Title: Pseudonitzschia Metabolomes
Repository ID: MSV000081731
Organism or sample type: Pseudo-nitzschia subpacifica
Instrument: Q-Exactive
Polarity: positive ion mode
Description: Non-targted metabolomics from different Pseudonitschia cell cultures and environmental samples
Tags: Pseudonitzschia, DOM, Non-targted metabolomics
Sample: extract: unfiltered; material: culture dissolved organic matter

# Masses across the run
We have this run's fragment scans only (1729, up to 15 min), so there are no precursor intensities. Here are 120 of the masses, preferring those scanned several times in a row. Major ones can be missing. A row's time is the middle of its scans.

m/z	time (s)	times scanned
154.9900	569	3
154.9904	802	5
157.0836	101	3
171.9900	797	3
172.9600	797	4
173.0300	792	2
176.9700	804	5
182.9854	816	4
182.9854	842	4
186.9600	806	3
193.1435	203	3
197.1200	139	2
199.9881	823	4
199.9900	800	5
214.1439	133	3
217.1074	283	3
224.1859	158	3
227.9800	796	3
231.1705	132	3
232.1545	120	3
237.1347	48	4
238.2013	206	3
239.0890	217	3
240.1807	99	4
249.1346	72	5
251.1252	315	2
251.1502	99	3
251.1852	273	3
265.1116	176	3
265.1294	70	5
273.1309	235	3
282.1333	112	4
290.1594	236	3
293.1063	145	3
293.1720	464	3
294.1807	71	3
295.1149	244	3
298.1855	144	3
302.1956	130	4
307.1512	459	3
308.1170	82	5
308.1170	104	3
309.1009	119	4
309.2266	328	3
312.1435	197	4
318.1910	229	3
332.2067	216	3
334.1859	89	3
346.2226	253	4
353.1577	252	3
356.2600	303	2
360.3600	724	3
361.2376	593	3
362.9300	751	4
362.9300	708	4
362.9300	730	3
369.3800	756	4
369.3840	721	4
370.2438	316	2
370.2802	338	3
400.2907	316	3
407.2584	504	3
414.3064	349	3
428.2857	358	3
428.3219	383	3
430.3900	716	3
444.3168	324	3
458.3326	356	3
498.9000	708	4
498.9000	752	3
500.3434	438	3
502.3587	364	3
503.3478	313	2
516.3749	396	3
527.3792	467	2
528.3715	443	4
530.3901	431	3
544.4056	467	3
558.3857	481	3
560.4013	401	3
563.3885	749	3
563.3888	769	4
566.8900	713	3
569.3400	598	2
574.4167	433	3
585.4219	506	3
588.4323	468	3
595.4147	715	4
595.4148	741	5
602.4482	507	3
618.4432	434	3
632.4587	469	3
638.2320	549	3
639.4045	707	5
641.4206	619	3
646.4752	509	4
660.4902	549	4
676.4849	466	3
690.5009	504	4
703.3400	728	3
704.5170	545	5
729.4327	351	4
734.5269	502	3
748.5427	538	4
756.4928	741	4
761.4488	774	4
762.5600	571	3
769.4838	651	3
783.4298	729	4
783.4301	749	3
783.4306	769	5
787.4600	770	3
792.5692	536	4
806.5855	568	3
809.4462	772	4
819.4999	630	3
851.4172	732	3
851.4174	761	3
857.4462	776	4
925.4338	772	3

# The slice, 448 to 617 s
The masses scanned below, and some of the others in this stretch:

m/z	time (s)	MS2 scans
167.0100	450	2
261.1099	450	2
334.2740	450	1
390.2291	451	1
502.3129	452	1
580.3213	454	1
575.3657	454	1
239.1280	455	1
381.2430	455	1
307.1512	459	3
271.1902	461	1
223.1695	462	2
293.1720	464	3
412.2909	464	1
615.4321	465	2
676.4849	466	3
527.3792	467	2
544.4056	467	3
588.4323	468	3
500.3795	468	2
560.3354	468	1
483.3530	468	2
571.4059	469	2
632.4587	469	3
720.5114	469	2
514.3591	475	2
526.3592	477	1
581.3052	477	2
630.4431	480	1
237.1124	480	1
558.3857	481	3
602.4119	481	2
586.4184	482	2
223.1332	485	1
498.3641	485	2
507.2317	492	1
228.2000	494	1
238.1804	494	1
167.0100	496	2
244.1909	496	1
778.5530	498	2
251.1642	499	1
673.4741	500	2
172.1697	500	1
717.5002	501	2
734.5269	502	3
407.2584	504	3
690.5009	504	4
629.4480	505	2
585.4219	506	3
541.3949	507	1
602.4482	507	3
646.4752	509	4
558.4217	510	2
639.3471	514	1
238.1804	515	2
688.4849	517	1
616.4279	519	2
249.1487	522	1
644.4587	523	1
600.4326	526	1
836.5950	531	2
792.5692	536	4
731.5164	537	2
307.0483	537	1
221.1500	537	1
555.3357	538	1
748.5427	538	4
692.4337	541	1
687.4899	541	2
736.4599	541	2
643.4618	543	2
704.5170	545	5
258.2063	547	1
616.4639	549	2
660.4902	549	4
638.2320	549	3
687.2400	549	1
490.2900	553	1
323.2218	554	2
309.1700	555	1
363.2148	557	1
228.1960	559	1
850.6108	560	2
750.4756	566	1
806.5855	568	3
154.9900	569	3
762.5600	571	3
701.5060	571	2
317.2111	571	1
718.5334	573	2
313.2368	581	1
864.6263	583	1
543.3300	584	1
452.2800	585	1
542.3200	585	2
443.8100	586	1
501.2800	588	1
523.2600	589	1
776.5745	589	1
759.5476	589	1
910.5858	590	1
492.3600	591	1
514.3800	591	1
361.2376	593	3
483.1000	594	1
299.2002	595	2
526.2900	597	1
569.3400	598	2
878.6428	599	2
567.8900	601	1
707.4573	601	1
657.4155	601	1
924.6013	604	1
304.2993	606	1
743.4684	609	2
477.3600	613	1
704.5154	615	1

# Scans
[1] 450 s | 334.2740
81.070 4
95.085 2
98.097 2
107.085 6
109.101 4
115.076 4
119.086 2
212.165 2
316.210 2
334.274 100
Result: The ion is C21H36NO2+.
Peaks:
  81.070 C6H9+
  95.085 C7H11+
  98.097 C6H12N+
  107.085 C8H11+
  109.101 C8H13+
  115.076 C6H11O2+
  119.086 C9H11+
  212.165 C12H22NO2+ (loss of C9H14)
  334.274 precursor

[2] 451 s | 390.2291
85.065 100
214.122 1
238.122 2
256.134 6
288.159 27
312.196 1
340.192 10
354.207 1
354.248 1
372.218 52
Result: Formula candidates: C22H32NO5+ 0.80. If C22H32NO5+: peaks explained: 372.218 C22H30NO4+, 340.192 C21H26NO3+, 288.159 C17H22NO3+, 256.134 C16H18NO2+, 85.065 C5H9O+. Precursor loses H2O to 372.218.

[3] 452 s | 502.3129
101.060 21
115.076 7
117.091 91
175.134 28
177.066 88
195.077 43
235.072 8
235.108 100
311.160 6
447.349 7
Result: Low-mass fragments fit 117.091 C6H13O2+, 115.076 C6H11O2+, 101.060 C5H9O2+.

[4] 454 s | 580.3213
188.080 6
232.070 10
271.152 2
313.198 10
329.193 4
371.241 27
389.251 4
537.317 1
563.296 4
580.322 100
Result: Formula candidates: C27H47N3NaO9+ 0.63. The first would be C27H47N3O9 as [M+Na]+. If C27H47N3NaO9+: fragment formulas: 563.296 C27H44N2NaO9+, 537.317 C26H46N2NaO8+, 389.251 C18H38NaO7+, 371.241 C18H36NaO6+, 271.152 C12H24NaO5+, 232.070 C9H11N3NaO3+, 188.080 C8H11N3NaO+. Precursor loses NH3 to 563.296.

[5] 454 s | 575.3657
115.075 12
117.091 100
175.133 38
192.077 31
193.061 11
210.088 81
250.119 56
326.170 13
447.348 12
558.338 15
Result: The ion is best explained as C27H51N4O9+.
Peaks:
  115.075 C6H11O2+
  117.091 C6H13O2+
  175.133 C9H19O3+
  192.077 C9H10N3O2+
  193.061 C9H9N2O3+
  210.088 C9H12N3O3+
  250.119 C12H16N3O3+
  558.338 C27H48N3O9+ (loss of NH3)

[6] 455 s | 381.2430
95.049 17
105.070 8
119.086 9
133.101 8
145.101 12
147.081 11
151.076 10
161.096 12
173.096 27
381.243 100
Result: The ion is C25H33O3+.
Peaks:
  95.049 C6H7O+
  105.070 C8H9+
  119.086 C9H11+
  133.101 C10H13+
  145.101 C11H13+
  147.081 C10H11O+
  151.076 C9H11O2+
  161.096 C11H13O+
  173.096 C12H13O+
  381.243 precursor

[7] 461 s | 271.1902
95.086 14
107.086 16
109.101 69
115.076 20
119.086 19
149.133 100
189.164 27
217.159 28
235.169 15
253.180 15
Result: Ion C15H27O4+, likely [M+H]+ of C15H26O4; structure open.
Peaks:
  95.086 C7H11+ (loss of C8H16O4)
  107.086 C8H11+ (loss of C7H16O4)
  109.101 C8H13+ (loss of C7H14O4)
  115.076 C6H11O2+ (loss of C9H16O2)
  119.086 C9H11+
  149.133 C11H17+ (loss of C4H10O4)
  189.164 C14H21+
  217.159 C15H21O+ (loss of 3 H2O)
  235.169 C15H23O2+ (loss of 2 H2O)
  253.180 C15H25O3+ (loss of H2O)

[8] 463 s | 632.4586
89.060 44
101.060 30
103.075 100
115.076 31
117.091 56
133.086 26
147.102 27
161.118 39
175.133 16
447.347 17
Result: Ion C30H66NO12+, likely [M+NH4]+ of C30H62O12; structure open.
Peaks:
  89.060 C4H9O2+
  101.060 C5H9O2+
  103.075 C5H11O2+
  115.076 C6H11O2+
  117.091 C6H13O2+
  133.086 C6H13O3+
  147.102 C7H15O3+
  161.118 C8H17O3+
  175.133 C9H19O3+

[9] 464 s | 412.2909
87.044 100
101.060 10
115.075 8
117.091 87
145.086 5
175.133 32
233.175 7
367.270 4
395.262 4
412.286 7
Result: Ion C19H42NO8+, likely [M+NH4]+ of C19H38O8; structure open.
Structure candidates for C19H38O8 [M+NH4]+, most likely first:
  0.14 CC(O)COC(C)COC(C)COC(C)COC(C)COC(C)COC=O (in silico)
  0.06 CC(COC(C)COC(C)COC(C)COC(C)COC(C)CO)OC=O (in silico)
  0.80 something else
Peaks:
  87.044 C4H7O2+
  101.060 C5H9O2+
  115.075 C6H11O2+
  117.091 C6H13O2+
  145.086 C7H13O3+
  175.133 C9H19O3+
  233.175 C12H25O4+ (loss of C7H17NO4)
  412.286 precursor

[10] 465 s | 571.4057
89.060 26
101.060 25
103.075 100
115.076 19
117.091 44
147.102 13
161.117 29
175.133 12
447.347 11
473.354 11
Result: Ion C28H59O11+, likely [M+H]+ of C28H58O11; structure open.
Structure candidates for C28H58O11 [M+H]+, most likely first:
  0.09 COCC(O)COC(C)COC(C)COC(C)COC(C)COC(C)COC(C)COC(C)COC(C)CO
  0.04 CC(CO)OCC(C)OCC(C)OCC(C)OCC(C)OCC(C)OCC(C)OCC(C)OCCOCCO (in silico)
  0.87 something else
Peaks:
  89.060 C4H9O2+
  101.060 C5H9O2+
  103.075 C5H11O2+
  115.076 C6H11O2+
  117.091 C6H13O2+
  147.102 C7H15O3+
  161.117 C8H17O3+
  175.133 C9H19O3+

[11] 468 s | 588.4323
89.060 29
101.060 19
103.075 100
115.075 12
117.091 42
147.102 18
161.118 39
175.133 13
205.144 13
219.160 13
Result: Elutes with scan 10, and together they fit one molecule, C28H58O11, as [M+H]+ there and [M+NH4]+ here. The ion is then C28H62NO11+.
Peaks:
  89.060 C4H9O2+
  101.060 C5H9O2+
  103.075 C5H11O2+
  115.075 C6H11O2+
  117.091 C6H13O2+
  147.102 C7H15O3+
  161.118 C8H17O3+
  175.133 C9H19O3+
  205.144 C10H21O4+
  219.160 C11H23O4+

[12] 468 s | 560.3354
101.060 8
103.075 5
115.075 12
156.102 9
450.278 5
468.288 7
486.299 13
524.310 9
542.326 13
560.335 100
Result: Level 4: C28H50NO8P | [M+H]+.
Peaks:
  101.060 C5H9O2+
  103.075 C5H11O2+
  115.075 C6H11O2+
  156.102 C8H14NO2+
  450.278 C25H41NO4P+
  468.288 C25H43NO5P+ (loss of C3H8O3)
  486.299 C25H45NO6P+ (loss of C3H6O2)
  542.326 C28H49NO7P+ (loss of H2O)
  560.335 precursor

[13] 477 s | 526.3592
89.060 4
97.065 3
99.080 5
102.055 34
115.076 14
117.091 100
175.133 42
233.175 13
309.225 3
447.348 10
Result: Formula candidates: C25H52NO10+ 0.87. If C25H52NO10+: peaks explained: 233.175 C12H25O4+, 175.133 C9H19O3+, 117.091 C6H13O2+, 115.076 C6H11O2+, 99.080 C6H11O+.

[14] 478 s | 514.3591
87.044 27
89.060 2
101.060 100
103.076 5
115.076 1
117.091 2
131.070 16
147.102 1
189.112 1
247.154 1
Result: Ion C24H52NO10+, likely [M+NH4]+ of C24H48O10; structure open.
Peaks:
  87.044 C4H7O2+
  101.060 C5H9O2+
  103.076 C5H11O2+
  131.070 C6H11O3+

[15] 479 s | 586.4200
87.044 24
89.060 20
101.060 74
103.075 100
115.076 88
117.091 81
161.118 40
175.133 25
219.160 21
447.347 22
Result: Low-mass fragments fit 161.118 C8H17O3+, 117.091 C6H13O2+, 115.076 C6H11O2+, 103.075 C5H11O2+, 101.060 C5H9O2+, 89.060 C4H9O2+, 87.044 C4H7O2+. Often a marker: 89.060 (polyethylene glycol unit); isomers are possible.

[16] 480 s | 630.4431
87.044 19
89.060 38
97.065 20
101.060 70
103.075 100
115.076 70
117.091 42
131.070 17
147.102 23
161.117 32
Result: Formula candidates: C30H64NO12+ 0.26. Low-mass fragments fit 161.117 C8H17O3+, 147.102 C7H15O3+, 131.070 C6H11O3+, 117.091 C6H13O2+, 115.076 C6H11O2+, 103.075 C5H11O2+, 101.060 C5H9O2+, 97.065 C6H9O+, 89.060 C4H9O2+, 87.044 C4H7O2+. Often a marker: 89.060 (polyethylene glycol unit); isomers are possible.

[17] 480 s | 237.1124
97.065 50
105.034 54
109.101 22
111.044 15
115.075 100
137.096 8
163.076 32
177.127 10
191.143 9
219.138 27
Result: Ion C13H17O4+, likely [M+H]+ of C13H16O4; structure open.
Peaks:
  97.065 C6H9O+ (loss of C7H8O3)
  105.034 C7H5O+ (loss of C6H12O3)
  109.101 C8H13+ (loss of C5H4O4)
  111.044 C6H7O2+ (loss of C7H10O2)
  115.075 C6H11O2+ (loss of C7H6O2)
  137.096 C9H13O+ (loss of C4H4O3)
  163.076 C10H11O2+ (loss of C3H6O2)

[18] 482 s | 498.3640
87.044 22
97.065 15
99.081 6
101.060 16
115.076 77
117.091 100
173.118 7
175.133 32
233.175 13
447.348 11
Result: Ion C24H52NO9+, likely [M+NH4]+ of C24H48O9; structure open.
Peaks:
  87.044 C4H7O2+
  97.065 C6H9O+
  99.081 C6H11O+
  101.060 C5H9O2+
  115.076 C6H11O2+
  117.091 C6H13O2+
  173.118 C9H17O3+
  175.133 C9H19O3+
  233.175 C12H25O4+

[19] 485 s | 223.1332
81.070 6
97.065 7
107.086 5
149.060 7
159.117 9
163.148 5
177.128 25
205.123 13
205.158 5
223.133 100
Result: Ion C13H19O3+, likely [M+H]+ of C13H18O3; structure open.
Peaks:
  81.070 C6H9+ (loss of C7H10O3)
  97.065 C6H9O+ (loss of C7H10O2)
  107.086 C8H11+ (loss of C5H8O3)
  149.060 C9H9O2+ (loss of C4H10O)
  159.117 C12H15+ (loss of CH2O2 + H2O)
  177.128 C12H17O+ (loss of CH2O2)
  205.123 C13H17O2+ (loss of H2O)
  223.133 precursor

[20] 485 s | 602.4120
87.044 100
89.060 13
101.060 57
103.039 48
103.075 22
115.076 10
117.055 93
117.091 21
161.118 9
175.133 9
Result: Ion C28H60NO12+, likely [M+NH4]+ of C28H56O12; structure open.
Peaks:
  87.044 C4H7O2+
  89.060 C4H9O2+
  101.060 C5H9O2+
  103.039 C4H7O3+
  103.075 C5H11O2+
  115.076 C6H11O2+
  117.055 C5H9O3+
  117.091 C6H13O2+
  161.118 C8H17O3+
  175.133 C9H19O3+

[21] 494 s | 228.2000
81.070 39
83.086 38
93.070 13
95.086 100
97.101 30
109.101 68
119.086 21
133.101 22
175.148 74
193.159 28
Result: Not annotated.

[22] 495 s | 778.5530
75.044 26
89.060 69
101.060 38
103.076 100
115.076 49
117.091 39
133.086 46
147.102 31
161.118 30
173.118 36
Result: Low-mass fragments fit 173.118 C9H17O3+, 161.118 C8H17O3+, 147.102 C7H15O3+, 133.086 C6H13O3+, 117.091 C6H13O2+, 115.076 C6H11O2+, 103.076 C5H11O2+, 101.060 C5H9O2+, 89.060 C4H9O2+, 75.044 C3H7O2+. Often a marker: 133.086 (polyethylene glycol unit), 89.060 (polyethylene glycol unit); isomers are possible.

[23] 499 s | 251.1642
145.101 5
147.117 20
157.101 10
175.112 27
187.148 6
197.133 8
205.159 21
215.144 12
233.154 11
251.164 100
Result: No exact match. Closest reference: parthenolide, C=C1C(=O)OC2C1CCC(C)=CCCC1(C)OC21 ([M+H]+ 249.1485), shifted by +2.0157 (+H2). (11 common, 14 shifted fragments) Ion C15H23O3+, neutral C15H22O3. The link is tentative.
Peaks:
  145.101 C11H13+ (loss of C4H10O3)
  147.117 C11H15+ (loss of C4H8O3)
  157.101 C12H13+
  175.112 C12H15O+ (loss of C3H8O2)
  187.148 C14H19+ (loss of CH2O2 + H2O)
  197.133 C15H17+ (loss of 3 H2O)
  205.159 C14H21O+ (loss of CH2O2)
  215.144 C15H19O+ (loss of 2 H2O)
  233.154 C15H21O2+ (loss of H2O)
  251.164 precursor

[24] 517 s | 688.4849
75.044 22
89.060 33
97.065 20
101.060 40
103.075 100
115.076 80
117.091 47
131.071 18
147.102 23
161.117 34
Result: Formula candidates: C33H70NO13+ 0.27. Low-mass fragments fit 161.117 C8H17O3+, 147.102 C7H15O3+, 131.071 C6H11O3+, 117.091 C6H13O2+, 115.076 C6H11O2+, 103.075 C5H11O2+, 101.060 C5H9O2+, 97.065 C6H9O+, 89.060 C4H9O2+, 75.044 C3H7O2+. Often a marker: 89.060 (polyethylene glycol unit); isomers are possible.

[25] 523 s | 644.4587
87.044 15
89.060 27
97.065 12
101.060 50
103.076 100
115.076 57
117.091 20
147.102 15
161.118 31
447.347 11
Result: Formula candidates: C31H66NO12+ 0.65. The first would be C31H62O12 as [M+NH4]+. If C31H66NO12+: fragment formulas: 161.118 C8H17O3+, 147.102 C7H15O3+, 117.091 C6H13O2+, 115.076 C6H11O2+, 103.076 C5H11O2+, 101.060 C5H9O2+, 97.065 C6H9O+, 89.060 C4H9O2+, 87.044 C4H7O2+.

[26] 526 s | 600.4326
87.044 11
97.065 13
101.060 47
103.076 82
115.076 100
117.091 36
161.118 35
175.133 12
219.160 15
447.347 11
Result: Tentative composition C29H62NO11+.
Peaks:
  87.044 C4H7O2+
  97.065 C6H9O+
  101.060 C5H9O2+
  103.076 C5H11O2+
  115.076 C6H11O2+
  117.091 C6H13O2+
  161.118 C8H17O3+
  175.133 C9H19O3+
  219.160 C11H23O4+

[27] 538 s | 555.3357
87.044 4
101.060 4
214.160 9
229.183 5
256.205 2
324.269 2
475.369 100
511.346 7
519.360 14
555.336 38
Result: Precursor loses HCl to 519.360, HPO3 to 475.369.

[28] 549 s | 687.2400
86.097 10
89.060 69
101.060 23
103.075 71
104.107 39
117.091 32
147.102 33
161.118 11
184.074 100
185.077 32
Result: Formula candidates: C33H39N2O14+ 0.18. Low-mass fragments fit 161.118 C8H17O3+, 147.102 C7H15O3+, 117.091 C6H13O2+, 104.107 C5H14NO+, 103.075 C5H11O2+, 101.060 C5H9O2+, 89.060 C4H9O2+, 86.097 C5H12N+. Often a marker: 104.107 (choline), 89.060 (polyethylene glycol unit); isomers are possible.

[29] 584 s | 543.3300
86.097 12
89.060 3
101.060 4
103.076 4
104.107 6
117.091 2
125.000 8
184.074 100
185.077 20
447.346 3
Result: Low-mass fragments fit 104.107 C5H14NO+, 86.097 C5H12N+.

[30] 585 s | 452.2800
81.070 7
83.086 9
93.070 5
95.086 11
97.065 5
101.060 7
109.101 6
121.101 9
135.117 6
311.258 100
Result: Formula candidates: C28H38NO4+ 0.89. If C28H38NO4+: assigned product ions: 135.117 C10H15+, 121.101 C9H13+, 109.101 C8H13+, 101.060 C5H9O2+, 97.065 C6H9O+, 95.086 C7H11+, 93.070 C7H9+, 83.086 C6H11+, 81.070 C6H9+.

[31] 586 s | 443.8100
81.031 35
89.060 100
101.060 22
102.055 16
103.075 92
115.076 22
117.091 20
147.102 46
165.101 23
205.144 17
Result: Low-mass fragments fit 147.102 C7H15O3+, 117.091 C6H13O2+, 115.076 C6H11O2+, 103.075 C5H11O2+, 102.055 C4H8NO2+, 101.060 C5H9O2+, 89.060 C4H9O2+. Often a marker: 89.060 (polyethylene glycol unit); isomers are possible.

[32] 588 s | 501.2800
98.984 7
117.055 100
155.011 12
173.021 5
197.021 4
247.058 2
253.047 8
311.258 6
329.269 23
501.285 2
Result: A weak lead: LPG 16:0;O, C22H45O10P, [M+H]+.
Peaks:
  98.984 H4O4P+
  117.055 C5H9O3+
  155.011 C3H8O5P+
  173.021 C3H10O6P+
  253.047 C8H14O7P+
  311.258 C19H35O3+
  329.269 C19H37O4+ (loss of C3H9O6P)
  501.285 precursor

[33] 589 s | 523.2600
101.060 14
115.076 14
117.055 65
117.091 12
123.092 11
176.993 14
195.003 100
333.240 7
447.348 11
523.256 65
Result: Appears at about the same time as scan 32, and the two masses fit one molecule, C22H45O10P, as [M+H]+ there and [M+Na]+ here. From this scan alone: Low-mass fragments fit 123.092 C7H11N2+, 117.091 C6H13O2+, 117.055 C5H9O3+, 115.076 C6H11O2+, 101.060 C5H9O2+.

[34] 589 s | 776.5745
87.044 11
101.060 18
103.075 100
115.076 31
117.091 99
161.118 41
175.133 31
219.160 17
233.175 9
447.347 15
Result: Ion C38H82NO14+, likely [M+NH4]+ of C38H78O14; structure open.
Structure candidates for C38H78O14 [M+NH4]+, most likely first:
  0.13 CCOCC(O)COC(C)COC(C)COC(C)COC(C)COC(C)COC(C)COC(C)COC(C)COC(C)COC(C)COC(C)CO
  0.08 CC(O)COC(C)COC(C)COC(C)COC(C)COC(C)COC(C)COC(C)COC(C)COC(C)COC(C)COC(C)COCCO (in silico)
  0.06 CC(CO)OCC(C)OCC(C)OCC(C)OCC(C)OCC(C)OCC(C)OCC(C)OCC(C)OCC(C)OCC(C)OCC(C)OCCO (in silico)
  0.73 something else
Peaks:
  87.044 C4H7O2+
  101.060 C5H9O2+
  103.075 C5H11O2+
  115.076 C6H11O2+
  117.091 C6H13O2+
  161.118 C8H17O3+
  175.133 C9H19O3+
  219.160 C11H23O4+
  233.175 C12H25O4+

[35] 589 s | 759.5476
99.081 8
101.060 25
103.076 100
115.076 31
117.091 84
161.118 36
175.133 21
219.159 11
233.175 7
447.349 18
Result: Appears at about the same time as scan 34, and the two masses fit one molecule, C38H78O14, as [M+NH4]+ there and [M+H]+ here. So this ion is probably C38H79O14+.
Peaks:
  99.081 C6H11O+
  101.060 C5H9O2+
  103.076 C5H11O2+
  115.076 C6H11O2+
  117.091 C6H13O2+
  161.118 C8H17O3+
  175.133 C9H19O3+
  219.159 C11H23O4+
  233.175 C12H25O4+

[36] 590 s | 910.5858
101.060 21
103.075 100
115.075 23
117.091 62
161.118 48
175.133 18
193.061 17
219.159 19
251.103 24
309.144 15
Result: Low-mass fragments fit 161.118 C8H17O3+, 117.091 C6H13O2+, 115.075 C6H11O2+, 103.075 C5H11O2+, 101.060 C5H9O2+.

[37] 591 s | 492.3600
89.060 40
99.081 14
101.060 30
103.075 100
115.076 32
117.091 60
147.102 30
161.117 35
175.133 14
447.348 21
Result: Low-mass fragments fit 161.117 C8H17O3+, 147.102 C7H15O3+, 117.091 C6H13O2+, 115.076 C6H11O2+, 103.075 C5H11O2+, 101.060 C5H9O2+, 99.081 C6H11O+, 89.060 C4H9O2+. Often a marker: 89.060 (polyethylene glycol unit); isomers are possible.

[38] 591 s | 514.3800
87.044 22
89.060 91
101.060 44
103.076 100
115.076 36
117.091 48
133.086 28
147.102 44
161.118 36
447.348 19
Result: Low-mass fragments fit 161.118 C8H17O3+, 147.102 C7H15O3+, 133.086 C6H13O3+, 117.091 C6H13O2+, 115.076 C6H11O2+, 103.076 C5H11O2+, 101.060 C5H9O2+, 89.060 C4H9O2+, 87.044 C4H7O2+. Often a marker: 133.086 (polyethylene glycol unit), 89.060 (polyethylene glycol unit); isomers are possible.

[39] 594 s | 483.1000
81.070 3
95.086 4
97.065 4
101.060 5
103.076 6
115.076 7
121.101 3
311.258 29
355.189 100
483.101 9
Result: Low-mass fragments fit 115.076 C6H11O2+, 103.076 C5H11O2+.

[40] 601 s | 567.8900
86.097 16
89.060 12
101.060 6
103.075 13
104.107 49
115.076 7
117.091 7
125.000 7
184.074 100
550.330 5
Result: Low-mass fragments fit 117.091 C6H13O2+, 115.076 C6H11O2+, 104.107 C5H14NO+, 103.075 C5H11O2+, 101.060 C5H9O2+, 89.060 C4H9O2+, 86.097 C5H12N+. Often a marker: 104.107 (choline); isomers are possible.

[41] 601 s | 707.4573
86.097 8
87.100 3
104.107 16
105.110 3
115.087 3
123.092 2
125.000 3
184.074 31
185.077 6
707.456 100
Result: Low-mass fragments fit 123.092 C7H11N2+, 115.087 C5H11N2O+, 104.107 C5H14NO+, 86.097 C5H12N+. Often a marker: 104.107 (choline); isomers are possible.

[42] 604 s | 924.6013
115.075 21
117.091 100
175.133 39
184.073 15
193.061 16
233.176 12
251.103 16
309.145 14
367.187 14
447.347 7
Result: Low-mass fragments fit 117.091 C6H13O2+, 115.075 C6H11O2+.

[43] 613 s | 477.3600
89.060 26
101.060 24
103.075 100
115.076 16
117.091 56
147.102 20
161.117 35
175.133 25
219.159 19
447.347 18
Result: Low-mass fragments fit 161.117 C8H17O3+, 147.102 C7H15O3+, 117.091 C6H13O2+, 115.076 C6H11O2+, 103.075 C5H11O2+, 101.060 C5H9O2+, 89.060 C4H9O2+. Often a marker: 89.060 (polyethylene glycol unit); isomers are possible.

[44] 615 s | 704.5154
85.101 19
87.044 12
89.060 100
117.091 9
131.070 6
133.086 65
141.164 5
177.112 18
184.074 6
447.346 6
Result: [M+NH4]+ of C34H70O13; a weak lead is CCCCCCCCCCOCCOCCOCCOCCOCCOCCOCCOCCOCCOCCOCCOCCO or something close to it.
Peaks:
  85.101 C6H13+
  87.044 C4H7O2+
  89.060 C4H9O2+
  117.091 C6H13O2+
  131.070 C6H11O3+
  133.086 C6H13O3+
  141.164 C10H21+
  177.112 C8H17O4+

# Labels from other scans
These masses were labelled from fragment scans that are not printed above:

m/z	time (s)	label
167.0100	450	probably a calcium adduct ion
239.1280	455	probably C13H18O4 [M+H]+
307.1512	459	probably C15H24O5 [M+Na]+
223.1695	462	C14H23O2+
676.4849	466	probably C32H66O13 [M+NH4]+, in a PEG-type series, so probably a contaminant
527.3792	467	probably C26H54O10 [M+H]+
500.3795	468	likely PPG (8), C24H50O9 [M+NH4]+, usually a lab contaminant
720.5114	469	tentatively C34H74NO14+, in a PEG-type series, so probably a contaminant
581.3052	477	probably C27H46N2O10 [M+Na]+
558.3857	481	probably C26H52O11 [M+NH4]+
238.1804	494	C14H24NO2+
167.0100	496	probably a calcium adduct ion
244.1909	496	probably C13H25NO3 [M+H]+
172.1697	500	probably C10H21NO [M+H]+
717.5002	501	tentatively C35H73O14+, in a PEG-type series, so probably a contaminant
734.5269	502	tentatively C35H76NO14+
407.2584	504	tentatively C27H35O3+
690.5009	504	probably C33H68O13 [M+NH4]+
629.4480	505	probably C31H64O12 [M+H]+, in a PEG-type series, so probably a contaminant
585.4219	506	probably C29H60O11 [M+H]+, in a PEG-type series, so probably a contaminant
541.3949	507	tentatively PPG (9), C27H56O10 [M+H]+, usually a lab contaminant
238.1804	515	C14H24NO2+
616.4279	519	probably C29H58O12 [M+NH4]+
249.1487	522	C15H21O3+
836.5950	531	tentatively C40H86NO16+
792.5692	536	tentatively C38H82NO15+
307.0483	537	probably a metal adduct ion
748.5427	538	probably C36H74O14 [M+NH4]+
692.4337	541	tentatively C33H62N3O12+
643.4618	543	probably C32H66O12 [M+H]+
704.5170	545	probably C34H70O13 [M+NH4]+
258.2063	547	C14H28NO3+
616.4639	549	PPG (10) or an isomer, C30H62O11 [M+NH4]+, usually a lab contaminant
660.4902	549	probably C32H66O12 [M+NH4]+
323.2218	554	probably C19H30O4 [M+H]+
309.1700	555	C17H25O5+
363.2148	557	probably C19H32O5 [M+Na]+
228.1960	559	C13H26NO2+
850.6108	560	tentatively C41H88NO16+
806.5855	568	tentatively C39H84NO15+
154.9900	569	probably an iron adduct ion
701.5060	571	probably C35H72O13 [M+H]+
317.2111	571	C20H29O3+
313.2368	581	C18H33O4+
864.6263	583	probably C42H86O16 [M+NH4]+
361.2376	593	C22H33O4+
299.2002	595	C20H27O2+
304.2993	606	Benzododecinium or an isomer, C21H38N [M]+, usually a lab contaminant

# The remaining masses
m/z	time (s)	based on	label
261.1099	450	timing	probably [M+Na]+ of the molecule that gives 239.1280 (C13H18O4)
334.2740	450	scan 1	C21H36NO2+
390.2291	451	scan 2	unknown
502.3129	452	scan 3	unknown
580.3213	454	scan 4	unknown
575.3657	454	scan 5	C27H51N4O9+
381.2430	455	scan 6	C25H33O3+
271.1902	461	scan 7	probably C15H26O4 [M+H]+
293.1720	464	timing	probably [M+Na]+ of the molecule that gives 271.1902 (C15H26O4)
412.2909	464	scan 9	probably C19H38O8 [M+NH4]+, in a PEG-type series, so probably a contaminant
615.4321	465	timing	probably [M+H]+ of the molecule that gives 632.4587 (C30H62O12), in a PEG-type series, so probably a contaminant
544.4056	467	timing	probably [M+NH4]+ of the molecule that gives 527.3792 (C26H54O10)
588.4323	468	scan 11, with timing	probably [M+NH4]+ of the molecule that gives 571.4059 (C28H58O11)
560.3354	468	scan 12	probably C28H50NO8P [M+H]+
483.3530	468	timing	probably [M+H]+ of the molecule that gives 500.3795 (likely PPG (8)), usually a lab contaminant
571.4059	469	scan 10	probably C28H58O11 [M+H]+
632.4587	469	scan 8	probably C30H62O12 [M+NH4]+, in a PEG-type series, so probably a contaminant
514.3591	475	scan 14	probably C24H48O10 [M+NH4]+
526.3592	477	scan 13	unknown
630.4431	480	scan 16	unknown
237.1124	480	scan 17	probably C13H16O4 [M+H]+
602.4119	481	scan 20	probably C28H56O12 [M+NH4]+
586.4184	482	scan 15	unknown
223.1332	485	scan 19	probably C13H18O3 [M+H]+
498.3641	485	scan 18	probably C24H48O9 [M+NH4]+
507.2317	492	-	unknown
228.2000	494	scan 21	unknown
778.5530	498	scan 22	unknown
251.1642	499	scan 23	probably C15H22O3 [M+H]+
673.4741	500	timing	probably [M+H]+ of the molecule that gives 690.5009 (C33H68O13)
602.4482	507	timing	probably [M+NH4]+ of the molecule that gives 585.4219 (C29H60O11), in a PEG-type series, so probably a contaminant
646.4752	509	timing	probably [M+NH4]+ of the molecule that gives 629.4480 (C31H64O12), in a PEG-type series, so probably a contaminant
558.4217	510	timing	probably [M+NH4]+ of the molecule that gives 541.3949 (tentatively PPG (9)), usually a lab contaminant
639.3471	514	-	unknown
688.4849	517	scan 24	unknown
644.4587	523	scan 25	unknown
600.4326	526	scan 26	tentatively C29H62NO11+
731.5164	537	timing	probably [M+H]+ of the molecule that gives 748.5427 (C36H74O14)
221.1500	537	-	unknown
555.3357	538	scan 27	unknown
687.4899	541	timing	probably [M+H]+ of the molecule that gives 704.5170 (C34H70O13)
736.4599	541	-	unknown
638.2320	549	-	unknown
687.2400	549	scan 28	unknown
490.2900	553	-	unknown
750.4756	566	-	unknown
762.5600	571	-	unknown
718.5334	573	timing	probably [M+NH4]+ of the molecule that gives 701.5060 (C35H72O13)
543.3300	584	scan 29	unknown
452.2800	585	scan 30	unknown
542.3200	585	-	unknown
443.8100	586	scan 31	unknown
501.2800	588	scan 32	tentatively LPG 16:0;O, C22H45O10P [M+H]+
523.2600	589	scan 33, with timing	probably [M+Na]+ of the molecule that gives 501.2800 (tentatively LPG 16:0;O)
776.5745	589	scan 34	probably C38H78O14 [M+NH4]+
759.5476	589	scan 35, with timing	probably [M+H]+ of the molecule that gives 776.5745 (C38H78O14)
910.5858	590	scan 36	unknown
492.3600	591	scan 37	unknown
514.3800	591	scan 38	unknown
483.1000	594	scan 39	unknown
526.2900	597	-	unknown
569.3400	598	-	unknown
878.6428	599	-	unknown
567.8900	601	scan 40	unknown
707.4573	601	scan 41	unknown
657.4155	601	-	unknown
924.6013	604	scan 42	unknown
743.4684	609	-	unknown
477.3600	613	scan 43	unknown
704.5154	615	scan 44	tentatively CCCCCCCCCCOCCOCCOCCOCCOCCOCCOCCOCCOCCOCCOCCOCCO or an isomer, C34H70O13 [M+NH4]+, usually a lab contaminant

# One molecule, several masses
- At 455 s, 2 masses probably come from one molecule, C13H18O4: 239.1280 [M+H]+ and 261.1099 [M+Na]+.
- At 461 s, 2 masses probably come from one molecule, C15H26O4: 271.1902 [M+H]+ and 293.1720 [M+Na]+.
- At 467 s, 2 masses probably come from one molecule, C26H54O10: 527.3792 [M+H]+ and 544.4056 [M+NH4]+.
- At 468 s, 2 masses probably come from one molecule, likely PPG (8) (C24H50O9), usually a lab contaminant: 500.3795 [M+NH4]+ and 483.3530 [M+H]+.
- At 469 s, 2 masses probably come from one molecule, C28H58O11: 571.4059 [M+H]+ and 588.4323 [M+NH4]+.
- At 469 s, 2 masses probably come from one molecule, C30H62O12, in a PEG-type series, so probably a contaminant: 632.4587 [M+NH4]+ and 615.4321 [M+H]+.
- At 504 s, 2 masses probably come from one molecule, C33H68O13: 690.5009 [M+NH4]+ and 673.4741 [M+H]+.
- At 505 s, 2 masses probably come from one molecule, C31H64O12, in a PEG-type series, so probably a contaminant: 629.4480 [M+H]+ and 646.4752 [M+NH4]+.
- At 506 s, 2 masses probably come from one molecule, C29H60O11, in a PEG-type series, so probably a contaminant: 585.4219 [M+H]+ and 602.4482 [M+NH4]+.
- At 507 s, 2 masses probably come from one molecule, tentatively PPG (9) (C27H56O10), usually a lab contaminant: 541.3949 [M+H]+ and 558.4217 [M+NH4]+.
- At 538 s, 2 masses probably come from one molecule, C36H74O14: 748.5427 [M+NH4]+ and 731.5164 [M+H]+.
- At 545 s, 2 masses probably come from one molecule, C34H70O13: 704.5170 [M+NH4]+ and 687.4899 [M+H]+.
- At 571 s, 2 masses probably come from one molecule, C35H72O13: 701.5060 [M+H]+ and 718.5334 [M+NH4]+.
- At 588 s, 2 masses probably come from one molecule, tentatively LPG 16:0;O (C22H45O10P): 501.2800 [M+H]+ and 523.2600 [M+Na]+.
- At 589 s, 2 masses probably come from one molecule, C38H78O14: 776.5745 [M+NH4]+ and 759.5476 [M+H]+.